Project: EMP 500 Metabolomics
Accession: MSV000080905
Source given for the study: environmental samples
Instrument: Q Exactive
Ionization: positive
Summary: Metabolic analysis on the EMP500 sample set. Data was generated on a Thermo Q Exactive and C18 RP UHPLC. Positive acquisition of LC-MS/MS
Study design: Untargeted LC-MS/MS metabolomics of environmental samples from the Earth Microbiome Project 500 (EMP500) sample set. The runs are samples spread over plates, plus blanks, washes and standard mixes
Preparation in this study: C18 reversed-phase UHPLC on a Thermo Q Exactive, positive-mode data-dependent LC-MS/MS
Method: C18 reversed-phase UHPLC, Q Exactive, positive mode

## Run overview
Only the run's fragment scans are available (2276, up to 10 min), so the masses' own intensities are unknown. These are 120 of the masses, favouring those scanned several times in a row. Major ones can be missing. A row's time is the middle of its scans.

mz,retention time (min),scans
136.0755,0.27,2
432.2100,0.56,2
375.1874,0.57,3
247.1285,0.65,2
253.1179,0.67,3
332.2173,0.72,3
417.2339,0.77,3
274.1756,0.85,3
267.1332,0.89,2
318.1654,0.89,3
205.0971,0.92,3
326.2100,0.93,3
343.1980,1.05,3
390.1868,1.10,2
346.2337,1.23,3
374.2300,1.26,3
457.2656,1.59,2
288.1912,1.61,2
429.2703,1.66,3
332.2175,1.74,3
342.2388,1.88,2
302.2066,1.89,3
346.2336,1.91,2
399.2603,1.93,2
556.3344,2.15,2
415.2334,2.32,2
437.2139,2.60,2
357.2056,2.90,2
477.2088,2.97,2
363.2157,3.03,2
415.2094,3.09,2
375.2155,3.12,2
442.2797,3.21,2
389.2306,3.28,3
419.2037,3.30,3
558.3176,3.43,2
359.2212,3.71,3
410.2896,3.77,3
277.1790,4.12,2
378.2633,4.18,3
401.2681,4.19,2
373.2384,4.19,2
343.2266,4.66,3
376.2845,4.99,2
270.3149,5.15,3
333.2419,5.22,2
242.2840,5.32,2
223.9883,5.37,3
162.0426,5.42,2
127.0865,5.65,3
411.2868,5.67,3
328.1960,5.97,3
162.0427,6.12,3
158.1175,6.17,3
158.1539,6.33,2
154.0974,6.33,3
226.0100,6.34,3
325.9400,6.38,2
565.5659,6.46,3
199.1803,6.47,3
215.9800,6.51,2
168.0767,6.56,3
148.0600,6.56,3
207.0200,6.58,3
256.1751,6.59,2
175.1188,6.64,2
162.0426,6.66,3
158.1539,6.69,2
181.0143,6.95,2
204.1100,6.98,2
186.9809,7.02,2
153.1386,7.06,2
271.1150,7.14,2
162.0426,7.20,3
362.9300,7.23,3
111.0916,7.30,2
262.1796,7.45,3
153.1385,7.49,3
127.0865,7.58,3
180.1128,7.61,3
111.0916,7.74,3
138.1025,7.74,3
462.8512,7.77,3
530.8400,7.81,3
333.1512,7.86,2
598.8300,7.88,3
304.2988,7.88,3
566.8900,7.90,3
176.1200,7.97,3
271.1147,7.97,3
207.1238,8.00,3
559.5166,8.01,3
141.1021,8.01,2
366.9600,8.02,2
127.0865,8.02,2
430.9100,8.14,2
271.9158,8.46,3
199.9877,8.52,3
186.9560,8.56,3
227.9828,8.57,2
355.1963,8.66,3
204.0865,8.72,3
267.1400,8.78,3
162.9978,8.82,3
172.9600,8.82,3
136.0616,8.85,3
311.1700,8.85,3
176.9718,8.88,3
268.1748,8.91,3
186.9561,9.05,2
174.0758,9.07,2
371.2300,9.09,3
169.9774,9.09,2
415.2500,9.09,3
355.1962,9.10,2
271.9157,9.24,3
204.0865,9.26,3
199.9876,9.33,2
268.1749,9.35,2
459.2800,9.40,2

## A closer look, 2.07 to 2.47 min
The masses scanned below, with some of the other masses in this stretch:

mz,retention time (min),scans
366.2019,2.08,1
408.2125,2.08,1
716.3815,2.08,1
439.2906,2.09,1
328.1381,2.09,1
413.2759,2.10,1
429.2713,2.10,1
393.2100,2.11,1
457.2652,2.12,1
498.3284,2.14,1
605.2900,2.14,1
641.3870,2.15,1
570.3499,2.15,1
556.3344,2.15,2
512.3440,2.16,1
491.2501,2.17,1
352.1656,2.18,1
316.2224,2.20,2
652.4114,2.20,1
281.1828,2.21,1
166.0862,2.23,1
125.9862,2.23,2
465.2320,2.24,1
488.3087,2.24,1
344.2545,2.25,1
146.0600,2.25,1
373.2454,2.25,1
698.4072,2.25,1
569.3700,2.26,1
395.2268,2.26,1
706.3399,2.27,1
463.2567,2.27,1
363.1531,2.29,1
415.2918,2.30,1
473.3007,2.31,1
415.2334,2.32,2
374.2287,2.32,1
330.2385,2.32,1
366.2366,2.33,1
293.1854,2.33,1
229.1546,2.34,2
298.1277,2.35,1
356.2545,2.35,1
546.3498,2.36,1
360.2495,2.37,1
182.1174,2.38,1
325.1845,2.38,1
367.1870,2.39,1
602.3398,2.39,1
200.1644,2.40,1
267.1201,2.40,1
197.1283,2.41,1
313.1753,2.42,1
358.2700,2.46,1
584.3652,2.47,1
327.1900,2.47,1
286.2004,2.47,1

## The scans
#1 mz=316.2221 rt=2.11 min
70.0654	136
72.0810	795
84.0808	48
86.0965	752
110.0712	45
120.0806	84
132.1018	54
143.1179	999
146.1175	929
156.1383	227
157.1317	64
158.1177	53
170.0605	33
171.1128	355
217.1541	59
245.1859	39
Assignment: Ion C15H30N3O4+, likely [M+H]+ of C15H29N3O4; structure open. Confidence 0.94.
Peak formulas, by exact mass:
  70.0654: C4H8N+
  72.0810: C4H10N+
  84.0808: C5H10N+
  86.0965: C5H12N+
  110.0712: C5H8N3+
  120.0806: C8H10N+
  132.1018: C6H14NO2+
  143.1179: C7H15N2O+
  146.1175: C7H16NO2+
  156.1383: C9H18NO+
  158.1177: C8H16NO2+
  171.1128: C8H15N2O2+
  217.1541: C10H21N2O3+ (loss of C5H9NO)

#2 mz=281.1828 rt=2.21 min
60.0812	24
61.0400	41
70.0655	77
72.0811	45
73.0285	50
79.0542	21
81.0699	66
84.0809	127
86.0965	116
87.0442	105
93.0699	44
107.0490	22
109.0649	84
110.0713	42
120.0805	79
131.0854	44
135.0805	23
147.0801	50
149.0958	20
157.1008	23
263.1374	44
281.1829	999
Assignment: Ion C13H26N2NaO3+, likely [M+Na]+ of C13H26N2O3; structure open. Another ion of the same compound would help confirm this. Confidence 0.81.
Peak formulas, by exact mass:
  60.0812: C3H10N+
  70.0655: C4H8N+
  72.0811: C4H10N+
  73.0285: C3H5O2+
  79.0542: C6H7+
  81.0699: C6H9+
  84.0809: C5H10N+
  86.0965: C5H12N+
  87.0442: C4H7O2+
  93.0699: C7H9+
  107.0490: C7H7O+
  109.0649: C7H9O+
  120.0805: C8H10N+
  131.0854: C10H11+
  135.0805: C9H11O+
  147.0801: C10H11O+
  149.0958: C10H13O+
  157.1008: C12H13+
  281.1829: C13H26N2NaO3+ (precursor)

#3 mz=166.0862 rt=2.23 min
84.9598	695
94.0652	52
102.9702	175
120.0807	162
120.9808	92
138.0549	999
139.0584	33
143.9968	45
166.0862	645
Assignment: Likely Phenylalanine, NC(Cc1ccccc1)C(=O)O (C9H11NO2, [M+H]+). This scan alone may not settle the call. Confidence 0.77.
Peak formulas, by exact mass:
  94.0652: C6H8N+ (loss of C3H4O2)
  120.0807: C8H10N+ phenylalanine immonium
  138.0549: C7H8NO2+ (loss of C2H4)
  166.0862: C9H12NO2+ (precursor)
Ranked candidates for C9H11NO2 [M+H]+:
  0.77 Phenylalanine, NC(Cc1ccccc1)C(=O)O
  0.23 something else

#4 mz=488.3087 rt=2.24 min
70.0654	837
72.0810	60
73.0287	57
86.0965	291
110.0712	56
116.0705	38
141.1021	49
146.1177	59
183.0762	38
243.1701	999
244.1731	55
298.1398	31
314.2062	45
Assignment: Small ions: 146.1177 C7H16NO2+, 110.0712 C5H8N3+, 86.0965 C5H12N+, 73.0287 C3H5O2+, 72.0810 C4H10N+, 70.0654 C4H8N+.

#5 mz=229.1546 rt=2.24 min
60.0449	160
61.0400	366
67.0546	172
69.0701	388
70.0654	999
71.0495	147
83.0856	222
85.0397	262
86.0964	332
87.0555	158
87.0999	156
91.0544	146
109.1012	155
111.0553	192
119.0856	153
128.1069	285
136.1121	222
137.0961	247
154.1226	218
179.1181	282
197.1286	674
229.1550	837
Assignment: Ion C11H21N2O3+, likely [M+H]+ of C11H20N2O3; structure open. Confidence 0.80.
Peak formulas, by exact mass:
  60.0449: C2H6NO+
  67.0546: C5H7+
  69.0701: C5H9+
  70.0654: C4H8N+
  71.0495: C4H7O+
  83.0856: C6H11+
  85.0397: C3H5N2O+
  86.0964: C5H12N+
  87.0555: C3H7N2O+
  91.0544: C7H7+
  109.1012: C8H13+
  111.0553: C5H7N2O+
  119.0856: C9H11+
  128.1069: C7H14NO+
  136.1121: C9H14N+ (loss of C2H7NO3)
  137.0961: C9H13O+ (loss of C2H8N2O2)
  154.1226: C9H16NO+ (loss of C2H5NO2)
  179.1181: C10H15N2O+
  197.1286: C10H17N2O2+ (loss of CH4O)
  229.1550: C11H21N2O3+ (precursor)
Ranked candidates for C11H20N2O3 [M+H]+:
  0.39 Desthiobiotin methyl ester, COC(=O)CCCCCC1NC(=O)NC1C
  0.61 something else

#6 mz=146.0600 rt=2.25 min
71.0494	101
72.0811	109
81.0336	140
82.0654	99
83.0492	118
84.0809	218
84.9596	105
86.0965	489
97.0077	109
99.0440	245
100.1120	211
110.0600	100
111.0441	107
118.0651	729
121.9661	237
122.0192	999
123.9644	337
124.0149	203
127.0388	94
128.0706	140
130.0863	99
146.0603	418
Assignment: Composition C9H8NO+; not identified further. Some main peaks are unassigned, so the spectrum may be mixed.

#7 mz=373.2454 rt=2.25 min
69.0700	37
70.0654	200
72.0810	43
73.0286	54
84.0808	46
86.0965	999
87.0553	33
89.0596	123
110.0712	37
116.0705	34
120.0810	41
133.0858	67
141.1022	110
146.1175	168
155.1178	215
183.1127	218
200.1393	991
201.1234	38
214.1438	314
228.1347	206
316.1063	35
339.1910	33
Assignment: Tentative composition C17H33N4O5+. Confidence 0.58.
Peak formulas, by exact mass:
  70.0654: C4H8N+
  72.0810: C4H10N+
  73.0286: C3H5O2+
  84.0808: C5H10N+
  86.0965: C5H12N+
  120.0810: C8H10N+
  141.1022: C7H13N2O+
  146.1175: C7H16NO2+
  155.1178: C8H15N2O+
  183.1127: C9H15N2O2+
  200.1393: C9H18N3O2+
  214.1438: C11H20NO3+
  228.1347: C10H18N3O3+

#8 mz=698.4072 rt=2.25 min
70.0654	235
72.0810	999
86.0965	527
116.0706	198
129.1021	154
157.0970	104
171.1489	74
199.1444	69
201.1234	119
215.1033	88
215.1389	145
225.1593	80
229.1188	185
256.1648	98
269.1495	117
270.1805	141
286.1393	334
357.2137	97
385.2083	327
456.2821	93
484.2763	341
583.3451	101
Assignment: Ion C32H56N7O10+, likely [M+H]+ of C32H55N7O10; structure open. Confidence 0.73.
Peak formulas, by exact mass:
  70.0654: C4H8N+
  72.0810: C4H10N+
  86.0965: C5H12N+
  116.0706: C5H10NO2+
  129.1021: C6H13N2O+
  157.0970: C7H13N2O2+
  171.1489: C9H19N2O+
  199.1444: C10H19N2O2+
  201.1234: C9H17N2O3+
  215.1389: C10H19N2O3+
  225.1593: C12H21N2O2+
  256.1648: C12H22N3O3+
  269.1495: C13H21N2O4+
  270.1805: C13H24N3O3+
  286.1393: C12H20N3O5+
  357.2137: C16H29N4O5+
  484.2763: C22H38N5O7+
Ranked candidates for C32H55N7O10 [M+H]+:
  0.11 CCC(C)C(NC(=O)C(NC(N)=O)C(C)C)C(=O)NC(CC(C)C)C(=O)NC(CC(=O)O)C(=O)NC(C(=O)N1CCCC1C(=O)O)C(C)C (in silico)
  0.89 something else

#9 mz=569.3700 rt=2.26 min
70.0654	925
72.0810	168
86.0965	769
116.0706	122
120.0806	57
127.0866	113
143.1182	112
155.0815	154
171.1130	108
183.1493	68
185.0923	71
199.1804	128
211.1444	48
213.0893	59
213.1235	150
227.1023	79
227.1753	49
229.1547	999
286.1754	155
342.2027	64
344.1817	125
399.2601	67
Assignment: Small ions: 171.1130 C8H15N2O2+, 155.0815 C7H11N2O2+, 143.1182 C7H15N2O+, 127.0866 C6H11N2O+, 120.0806 C8H10N+, 116.0706 C5H10NO2+, 86.0965 C5H12N+, 72.0810 C4H10N+, 70.0654 C4H8N+.

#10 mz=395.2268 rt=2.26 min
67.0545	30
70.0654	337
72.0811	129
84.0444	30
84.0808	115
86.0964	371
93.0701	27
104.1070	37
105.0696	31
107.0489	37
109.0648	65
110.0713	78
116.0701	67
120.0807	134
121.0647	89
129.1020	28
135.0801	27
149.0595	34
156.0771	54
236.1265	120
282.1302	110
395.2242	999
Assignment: Small ions: 129.1020 C6H13N2O+, 121.0647 C8H9O+, 120.0807 C8H10N+, 116.0701 C5H10NO2+, 110.0713 C5H8N3+, 109.0648 C7H9O+, 107.0489 C7H7O+, 105.0696 C8H9+, 104.1070 C5H14NO+, 93.0701 C7H9+, 86.0964 C5H12N+, 84.0808 C5H10N+, 84.0444 C4H6NO+, 72.0811 C4H10N+, 70.0654 C4H8N+, 67.0545 C5H7+. Ranked ion formulas (unconfirmed): C19H31N4O5+, score 0.41.

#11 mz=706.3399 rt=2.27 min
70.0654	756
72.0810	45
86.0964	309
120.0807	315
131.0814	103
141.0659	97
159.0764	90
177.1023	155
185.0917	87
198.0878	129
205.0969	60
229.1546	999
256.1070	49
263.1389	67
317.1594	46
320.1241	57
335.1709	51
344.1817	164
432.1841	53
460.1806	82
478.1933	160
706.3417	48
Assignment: Tentative composition C32H48N7O11+. Confidence 0.65.
Peak formulas, by exact mass:
  70.0654: C4H8N+
  72.0810: C4H10N+
  86.0964: C5H12N+
  120.0807: C8H10N+
  131.0814: C5H11N2O2+
  141.0659: C6H9N2O2+
  159.0764: C6H11N2O3+
  177.1023: C10H13N2O+
  185.0917: C8H13N2O3+
  198.0878: C8H12N3O3+
  205.0969: C11H13N2O2+
  229.1546: C11H21N2O3+
  263.1389: C14H19N2O3+
  432.1841: C15H26N7O8+
  478.1933: C21H28N5O8+
  706.3417: C32H48N7O11+ (precursor)
Ranked candidates:
  0.08 CC(C)CC(NC(=O)C(CC(=O)O)NC(=O)C(Cc1ccccc1)NC(=O)C(CO)NC(=O)C1CCCN1)C(=O)NC(CCC(N)=O)C(=O)O as [M+H]+
  0.05 CC(C)CC1NC(=O)C(Cc2ccccc2)NC(=O)C2CCCN2C(=O)C(CC(=O)O)NC(=O)C(C(C)O)NC(=O)C(CC(=O)O)NC1=O as [M+NH4]+
  0.05 CC(C)CC1NC(=O)C(CC(=O)O)NC(=O)C2CCCN2C(=O)C(Cc2ccccc2)NC(=O)C(C(C)O)NC(=O)C(CC(=O)O)NC1=O as [M+NH4]+
  0.04 CC(C)CC(NC(=O)C(CC(=O)O)NC(=O)C1CCCN1C(=O)C(NC(=O)C(CC(N)=O)NC(=O)C(N)Cc1ccccc1)C(C)O)C(=O)O as [M+H]+ (in silico)
  0.78 something else

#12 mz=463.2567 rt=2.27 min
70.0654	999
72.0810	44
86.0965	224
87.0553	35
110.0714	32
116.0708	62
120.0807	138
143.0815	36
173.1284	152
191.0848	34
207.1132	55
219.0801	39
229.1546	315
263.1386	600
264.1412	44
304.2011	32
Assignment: Ion C23H35N4O6+, likely [M+H]+ of C23H34N4O6; structure open. Confidence 0.78.
Peak formulas, by exact mass:
  70.0654: C4H8N+
  72.0810: C4H10N+
  86.0965: C5H12N+
  116.0708: C5H10NO2+
  120.0807: C8H10N+
  173.1284: C8H17N2O2+
  207.1132: C11H15N2O2+
  229.1546: C11H21N2O3+
  263.1386: C14H19N2O3+

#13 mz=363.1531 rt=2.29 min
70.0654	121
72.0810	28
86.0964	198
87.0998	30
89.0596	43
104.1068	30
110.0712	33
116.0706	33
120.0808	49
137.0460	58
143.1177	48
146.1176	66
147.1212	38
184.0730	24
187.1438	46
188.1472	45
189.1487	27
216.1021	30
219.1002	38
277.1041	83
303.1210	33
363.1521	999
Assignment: Small ions: 146.1176 C7H16NO2+, 143.1177 C7H15N2O+, 137.0460 C5H5N4O+, 120.0808 C8H10N+, 116.0706 C5H10NO2+, 110.0712 C5H8N3+, 104.1068 C5H14NO+, 89.0596 C4H9O2+, 86.0964 C5H12N+, 72.0810 C4H10N+, 70.0654 C4H8N+.

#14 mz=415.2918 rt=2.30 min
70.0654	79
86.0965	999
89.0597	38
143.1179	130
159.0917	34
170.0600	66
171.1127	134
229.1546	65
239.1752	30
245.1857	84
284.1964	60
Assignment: Tentatively CC(C)CC(NC(=O)C(CC(C)C)NC(=O)C(NC(=O)C(C)N)C(C)C)C(=O)O or a related isomer (C20H38N4O5, [M+H]+). Confidence 0.51. Class: Polypeptides.
Peak formulas, by exact mass:
  70.0654: C4H8N+
  86.0965: C5H12N+
  143.1179: C7H15N2O+
  170.0600: C11H8NO+
  171.1127: C8H15N2O2+
  229.1546: C11H21N2O3+
  245.1857: C12H25N2O3+
  284.1964: C14H26N3O3+

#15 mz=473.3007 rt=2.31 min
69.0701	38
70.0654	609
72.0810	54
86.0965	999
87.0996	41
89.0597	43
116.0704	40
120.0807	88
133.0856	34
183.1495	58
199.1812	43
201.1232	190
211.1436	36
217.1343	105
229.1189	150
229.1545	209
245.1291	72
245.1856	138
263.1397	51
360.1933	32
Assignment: Ranked ion formulas (unconfirmed): C27H41N2O5+, score 0.66. Assuming C27H41N2O5+: fragments: 263.1397 C14H19N2O3+, 245.1856 C12H25N2O3+, 245.1291 C14H17N2O2+, 229.1545 C11H21N2O3+, 229.1189 C10H17N2O4+, 217.1343 C13H17N2O+, 201.1232 C9H17N2O3+, 199.1812 C11H23N2O+, 183.1495 C10H19N2O+, 120.0807 C8H10N+, 116.0704 C5H10NO2+, 86.0965 C5H12N+, 72.0810 C4H10N+, 70.0654 C4H8N+.

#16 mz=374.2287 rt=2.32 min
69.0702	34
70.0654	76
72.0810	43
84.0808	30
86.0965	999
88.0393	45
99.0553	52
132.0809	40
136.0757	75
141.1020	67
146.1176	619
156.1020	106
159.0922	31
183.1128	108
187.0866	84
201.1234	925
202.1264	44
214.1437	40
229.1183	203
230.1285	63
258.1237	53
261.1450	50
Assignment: Ion C17H32N3O6+, likely [M+H]+ of C17H31N3O6; structure open. Confidence 0.97. Class: Polypeptides.
Peak formulas, by exact mass:
  70.0654: C4H8N+
  72.0810: C4H10N+
  86.0965: C5H12N+
  88.0393: C3H6NO2+
  99.0553: C4H7N2O+
  136.0757: C8H10NO+
  141.1020: C7H13N2O+
  146.1176: C7H16NO2+
  156.1020: C8H14NO2+
  183.1128: C9H15N2O2+
  187.0866: C11H11N2O+
  201.1234: C9H17N2O3+
  214.1437: C11H20NO3+
  229.1183: C10H17N2O4+
  258.1237: C14H16N3O2+
  261.1450: C11H21N2O5+

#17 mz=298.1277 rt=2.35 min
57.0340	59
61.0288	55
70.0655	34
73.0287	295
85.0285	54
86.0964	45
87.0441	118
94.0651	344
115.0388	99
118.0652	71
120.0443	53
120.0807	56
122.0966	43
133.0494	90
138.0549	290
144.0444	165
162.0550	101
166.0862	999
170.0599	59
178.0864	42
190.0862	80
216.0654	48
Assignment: Tentatively CCOC(=O)c1ccc(NC2OCC(O)C(O)C2O)cc1 (C14H19NO6, [M+H]+). Confidence 0.67.
Peak formulas, by exact mass:
  57.0340: C3H5O+
  61.0288: C2H5O2+
  73.0287: C3H5O2+
  85.0285: C4H5O2+
  86.0964: C5H12N+
  87.0441: C4H7O2+
  94.0651: C6H8N+
  115.0388: C5H7O3+
  118.0652: C8H8N+
  120.0443: C7H6NO+
  120.0807: C8H10N+
  122.0966: C8H12N+
  133.0494: C5H9O4+
  138.0549: C7H8NO2+
  144.0444: C9H6NO+
  162.0550: C9H8NO2+
  166.0862: C9H12NO2+
  170.0599: C11H8NO+
  178.0864: C10H12NO2+
  190.0862: C11H12NO2+
  216.0654: C12H10NO3+
Ranked candidates for C14H19NO6 [M+H]+:
  0.67 CCOC(=O)c1ccc(NC2OCC(O)C(O)C2O)cc1
  0.33 something else

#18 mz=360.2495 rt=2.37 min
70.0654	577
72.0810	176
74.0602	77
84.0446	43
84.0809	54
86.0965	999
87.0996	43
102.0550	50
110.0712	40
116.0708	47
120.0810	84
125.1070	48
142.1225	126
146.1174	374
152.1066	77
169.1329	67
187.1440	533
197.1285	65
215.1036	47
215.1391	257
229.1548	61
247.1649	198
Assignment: Ion C17H34N3O5+, likely [M+H]+ of C17H33N3O5; structure open. Confidence 0.95. Class: Polypeptides.
Peak formulas, by exact mass:
  70.0654: C4H8N+
  72.0810: C4H10N+
  74.0602: C3H8NO+
  84.0446: C4H6NO+
  84.0809: C5H10N+
  86.0965: C5H12N+
  102.0550: C4H8NO2+
  110.0712: C5H8N3+
  116.0708: C5H10NO2+
  120.0810: C8H10N+
  125.1070: C7H13N2+
  142.1225: C8H16NO+
  146.1174: C7H16NO2+
  152.1066: C9H14NO+
  169.1329: C9H17N2O+
  187.1440: C9H19N2O2+
  197.1285: C10H17N2O2+
  215.1391: C10H19N2O3+
  229.1548: C11H21N2O3+
  247.1649: C11H23N2O4+

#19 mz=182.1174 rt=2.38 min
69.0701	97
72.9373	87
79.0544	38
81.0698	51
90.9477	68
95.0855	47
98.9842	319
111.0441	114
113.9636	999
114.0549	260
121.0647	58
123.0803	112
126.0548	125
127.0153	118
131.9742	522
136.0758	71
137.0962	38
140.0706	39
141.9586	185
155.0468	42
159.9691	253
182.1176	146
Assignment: Composition C10H16NO2+; not identified further. This scan alone may not settle the call. Some main peaks are unassigned, so the spectrum may be mixed.

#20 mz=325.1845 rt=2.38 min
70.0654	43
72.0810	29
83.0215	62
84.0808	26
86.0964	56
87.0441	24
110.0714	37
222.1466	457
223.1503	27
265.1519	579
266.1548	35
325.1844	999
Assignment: Tentative composition C13H26N4NaO4+. Confidence 0.53.
Peak formulas, by exact mass:
  70.0654: C4H8N+
  72.0810: C4H10N+
  84.0808: C5H10N+
  86.0964: C5H12N+
  87.0441: C4H7O2+
  110.0714: C5H8N3+
  222.1466: C11H21NNaO2+
  265.1519: C12H22N2NaO3+ (loss of CH4N2O)
  325.1844: C13H26N4NaO4+ (precursor)

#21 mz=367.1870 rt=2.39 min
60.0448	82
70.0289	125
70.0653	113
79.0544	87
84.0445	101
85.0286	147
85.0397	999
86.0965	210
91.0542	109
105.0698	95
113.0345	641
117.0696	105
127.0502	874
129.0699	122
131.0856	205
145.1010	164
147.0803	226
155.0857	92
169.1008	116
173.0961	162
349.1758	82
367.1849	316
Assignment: Ranked ion formulas (unconfirmed): C19H23N6O2+, score 0.55; C18H27N2O6+, score 0.26. Top candidate: [M+H]+ of C19H22N6O2. Assuming C19H23N6O2+: peaks explained: 349.1758 C19H21N6O+, 173.0961 C12H13O+, 169.1008 C13H13+, 155.0857 C12H11+, 147.0803 C10H11O+, 145.1010 C11H13+, 131.0856 C10H11+, 129.0699 C10H9+, 127.0502 C5H7N2O2+, 117.0696 C9H9+, 113.0345 C4H5N2O2+, 105.0698 C8H9+, 91.0542 C7H7+, 86.0965 C5H12N+, 85.0397 C3H5N2O+, 85.0286 C4H5O2+, 84.0445 C4H6NO+, 79.0544 C6H7+, 70.0653 C4H8N+, 70.0289 C3H4NO+, 60.0448 C2H6NO+.

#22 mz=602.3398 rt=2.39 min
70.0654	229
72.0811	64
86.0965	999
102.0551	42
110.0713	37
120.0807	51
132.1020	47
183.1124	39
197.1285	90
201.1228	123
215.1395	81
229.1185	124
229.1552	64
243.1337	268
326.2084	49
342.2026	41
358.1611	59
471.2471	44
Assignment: Ion C27H48N5O10+, likely [M+H]+ of C27H47N5O10; structure open. Confidence 0.94.
Peak formulas, by exact mass:
  70.0654: C4H8N+
  72.0811: C4H10N+
  86.0965: C5H12N+
  102.0551: C4H8NO2+
  120.0807: C8H10N+
  132.1020: C6H14NO2+
  197.1285: C10H17N2O2+
  201.1228: C9H17N2O3+
  215.1395: C10H19N2O3+
  229.1185: C10H17N2O4+
  229.1552: C11H21N2O3+
  243.1337: C11H19N2O4+
  342.2026: C16H28N3O5+
  358.1611: C15H24N3O7+

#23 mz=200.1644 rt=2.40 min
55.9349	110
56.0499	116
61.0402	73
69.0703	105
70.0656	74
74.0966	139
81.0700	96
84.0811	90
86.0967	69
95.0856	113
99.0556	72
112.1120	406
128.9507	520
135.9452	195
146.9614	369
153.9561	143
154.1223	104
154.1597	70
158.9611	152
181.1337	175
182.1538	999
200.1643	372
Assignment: Ion C11H22NO2+, likely [M+H]+ of C11H21NO2; structure open. This scan alone may not settle the call. Confidence 0.70.
Peak formulas, by exact mass:
  56.0499: C3H6N+
  69.0703: C5H9+
  70.0656: C4H8N+
  74.0966: C4H12N+
  81.0700: C6H9+
  84.0811: C5H10N+
  86.0967: C5H12N+
  95.0856: C7H11+
  112.1120: C7H14N+ (loss of C4H8O2)
  154.1223: C9H16NO+ (loss of C2H6O)
  154.1597: C10H20N+ (loss of CH2O2)
  182.1538: C11H20NO+ (loss of H2O)
  200.1643: C11H22NO2+ (precursor)
Ranked candidates:
  0.23 11-iminoundecanoic acid, N=CCCCCCCCCCC(=O)O as [M+H]+
  0.07 11-amino-10-hydroxyundecanoic acid, NCC(O)CCCCCCCCC(=O)O as [M+H-H2O]+
  0.70 something else

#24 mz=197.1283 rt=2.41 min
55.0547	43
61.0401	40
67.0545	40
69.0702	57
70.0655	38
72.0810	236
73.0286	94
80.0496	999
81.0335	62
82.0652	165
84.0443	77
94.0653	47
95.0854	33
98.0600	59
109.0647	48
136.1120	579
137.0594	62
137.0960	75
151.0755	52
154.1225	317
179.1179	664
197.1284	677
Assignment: Composition C10H17N2O2+; not identified further. May be an in-source fragment. Confidence 0.99.
Peak formulas, by exact mass:
  55.0547: C4H7+
  67.0545: C5H7+
  69.0702: C5H9+
  72.0810: C4H10N+
  73.0286: C3H5O2+
  80.0496: C5H6N+
  81.0335: C5H5O+
  82.0652: C5H8N+
  84.0443: C4H6NO+
  94.0653: C6H8N+
  98.0600: C5H8NO+ (loss of C5H9NO)
  109.0647: C7H9O+ (loss of C3H8N2O)
  136.1120: C9H14N+ (loss of CH3NO2)
  137.0594: C8H9O2+ (loss of C2H8N2)
  137.0960: C9H13O+ (loss of CH4N2O)
  151.0755: C9H11O2+ (loss of CH6N2)
  154.1225: C9H16NO+ (loss of HNCO)
  179.1179: C10H15N2O+ (loss of H2O)
  197.1284: C10H17N2O2+ (precursor)

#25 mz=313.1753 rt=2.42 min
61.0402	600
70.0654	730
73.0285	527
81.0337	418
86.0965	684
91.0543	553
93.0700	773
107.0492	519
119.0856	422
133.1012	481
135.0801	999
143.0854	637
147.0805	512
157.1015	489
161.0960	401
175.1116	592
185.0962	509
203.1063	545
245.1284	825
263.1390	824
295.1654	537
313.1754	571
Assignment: Tentative composition C15H25N2O5+. Confidence 0.53.
Peak formulas, by exact mass:
  70.0654: C4H8N+
  73.0285: C3H5O2+
  81.0337: C5H5O+
  86.0965: C5H12N+
  91.0543: C7H7+
  93.0700: C7H9+
  107.0492: C7H7O+
  119.0856: C9H11+
  133.1012: C10H13+
  135.0801: C9H11O+
  143.0854: C11H11+
  147.0805: C10H11O+
  157.1015: C12H13+
  161.0960: C11H13O+
  175.1116: C12H15O+
  185.0962: C13H13O+
  203.1063: C13H15O2+
  245.1284: C14H17N2O2+
  263.1390: C14H19N2O3+
  295.1654: C15H23N2O4+ (loss of H2O)
  313.1754: C15H25N2O5+ (precursor)

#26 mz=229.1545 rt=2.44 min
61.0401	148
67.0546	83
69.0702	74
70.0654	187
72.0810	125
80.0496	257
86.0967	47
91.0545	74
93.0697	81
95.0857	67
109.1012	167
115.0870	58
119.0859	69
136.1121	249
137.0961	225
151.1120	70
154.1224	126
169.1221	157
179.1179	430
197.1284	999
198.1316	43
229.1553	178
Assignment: Composition C11H21N2O3+; not identified further. Confidence 1.00.
Peak formulas, by exact mass:
  67.0546: C5H7+
  69.0702: C5H9+
  70.0654: C4H8N+
  72.0810: C4H10N+
  80.0496: C5H6N+
  86.0967: C5H12N+
  91.0545: C7H7+
  93.0697: C7H9+
  95.0857: C7H11+
  109.1012: C8H13+
  115.0870: C5H11N2O+
  119.0859: C9H11+
  136.1121: C9H14N+ (loss of C2H7NO3)
  137.0961: C9H13O+ (loss of C2H8N2O2)
  151.1120: C10H15O+ (loss of CH6N2O2)
  154.1224: C9H16NO+ (loss of C2H5NO2)
  169.1221: C10H17O2+ (loss of CH4N2O)
  179.1179: C10H15N2O+
  197.1284: C10H17N2O2+ (loss of CH4O)
  229.1553: C11H21N2O3+ (precursor)

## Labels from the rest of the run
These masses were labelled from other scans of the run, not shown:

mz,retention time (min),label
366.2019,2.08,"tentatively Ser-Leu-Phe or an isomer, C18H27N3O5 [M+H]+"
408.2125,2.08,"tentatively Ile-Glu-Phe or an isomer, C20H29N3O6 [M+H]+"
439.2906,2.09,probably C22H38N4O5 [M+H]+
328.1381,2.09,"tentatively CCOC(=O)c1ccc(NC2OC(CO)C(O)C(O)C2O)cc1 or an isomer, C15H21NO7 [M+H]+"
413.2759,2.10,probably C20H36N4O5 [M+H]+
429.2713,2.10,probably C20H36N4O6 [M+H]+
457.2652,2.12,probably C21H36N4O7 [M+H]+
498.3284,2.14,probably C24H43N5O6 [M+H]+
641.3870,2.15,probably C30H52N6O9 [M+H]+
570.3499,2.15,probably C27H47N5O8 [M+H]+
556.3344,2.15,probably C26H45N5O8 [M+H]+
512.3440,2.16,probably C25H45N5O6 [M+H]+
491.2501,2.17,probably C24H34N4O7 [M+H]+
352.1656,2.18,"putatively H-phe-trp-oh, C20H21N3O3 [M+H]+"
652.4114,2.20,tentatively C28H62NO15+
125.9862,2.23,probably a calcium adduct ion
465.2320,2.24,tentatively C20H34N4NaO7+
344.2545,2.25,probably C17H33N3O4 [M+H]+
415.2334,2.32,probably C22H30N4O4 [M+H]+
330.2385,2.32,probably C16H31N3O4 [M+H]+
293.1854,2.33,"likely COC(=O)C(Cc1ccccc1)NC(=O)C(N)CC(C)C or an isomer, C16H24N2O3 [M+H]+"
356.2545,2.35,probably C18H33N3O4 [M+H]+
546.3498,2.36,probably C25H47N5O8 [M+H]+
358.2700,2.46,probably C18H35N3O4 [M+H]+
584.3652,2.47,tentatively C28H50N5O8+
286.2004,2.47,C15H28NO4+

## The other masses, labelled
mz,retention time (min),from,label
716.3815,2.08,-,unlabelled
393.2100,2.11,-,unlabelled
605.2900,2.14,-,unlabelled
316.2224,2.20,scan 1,probably C15H29N3O4 [M+H]+
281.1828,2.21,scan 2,probably C13H26N2O3 [M+Na]+
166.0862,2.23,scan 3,"likely Phenylalanine, C9H11NO2 [M+H]+"
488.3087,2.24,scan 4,unlabelled
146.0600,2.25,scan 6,probably C9H8NO+ (the spectrum may be mixed)
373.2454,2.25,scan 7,tentatively C17H33N4O5+
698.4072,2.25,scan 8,probably C32H55N7O10 [M+H]+
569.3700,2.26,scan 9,unlabelled
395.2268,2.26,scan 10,unlabelled
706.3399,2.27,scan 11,tentatively C32H48N7O11+
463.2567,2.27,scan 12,probably C23H34N4O6 [M+H]+
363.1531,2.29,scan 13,unlabelled
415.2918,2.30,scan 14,"tentatively CC(C)CC(NC(=O)C(CC(C)C)NC(=O)C(NC(=O)C(C)N)C(C)C)C(=O)O or an isomer, C20H38N4O5 [M+H]+"
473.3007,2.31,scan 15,unlabelled
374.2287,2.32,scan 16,probably C17H31N3O6 [M+H]+
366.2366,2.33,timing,probably [M+Na]+ of the molecule that gives 344.2545 (C17H33N3O4)
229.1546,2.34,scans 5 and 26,probably C11H20N2O3 [M+H]+
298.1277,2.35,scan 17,"tentatively CCOC(=O)c1ccc(NC2OCC(O)C(O)C2O)cc1, C14H19NO6 [M+H]+"
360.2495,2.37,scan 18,probably C17H33N3O5 [M+H]+
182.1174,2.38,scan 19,probably C10H16NO2+ (the spectrum may be mixed)
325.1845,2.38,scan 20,tentatively C13H26N4NaO4+
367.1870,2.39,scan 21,unlabelled
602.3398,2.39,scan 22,probably C27H47N5O10 [M+H]+
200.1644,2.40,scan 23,probably C11H21NO2 [M+H]+
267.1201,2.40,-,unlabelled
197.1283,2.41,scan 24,C10H17N2O2+
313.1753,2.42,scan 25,tentatively C15H25N2O5+
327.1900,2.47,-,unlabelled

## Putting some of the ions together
- At 2.25 min, 2 masses probably come from one molecule, C17H33N3O4: 344.2545 [M+H]+ and 366.2366 [M+Na]+.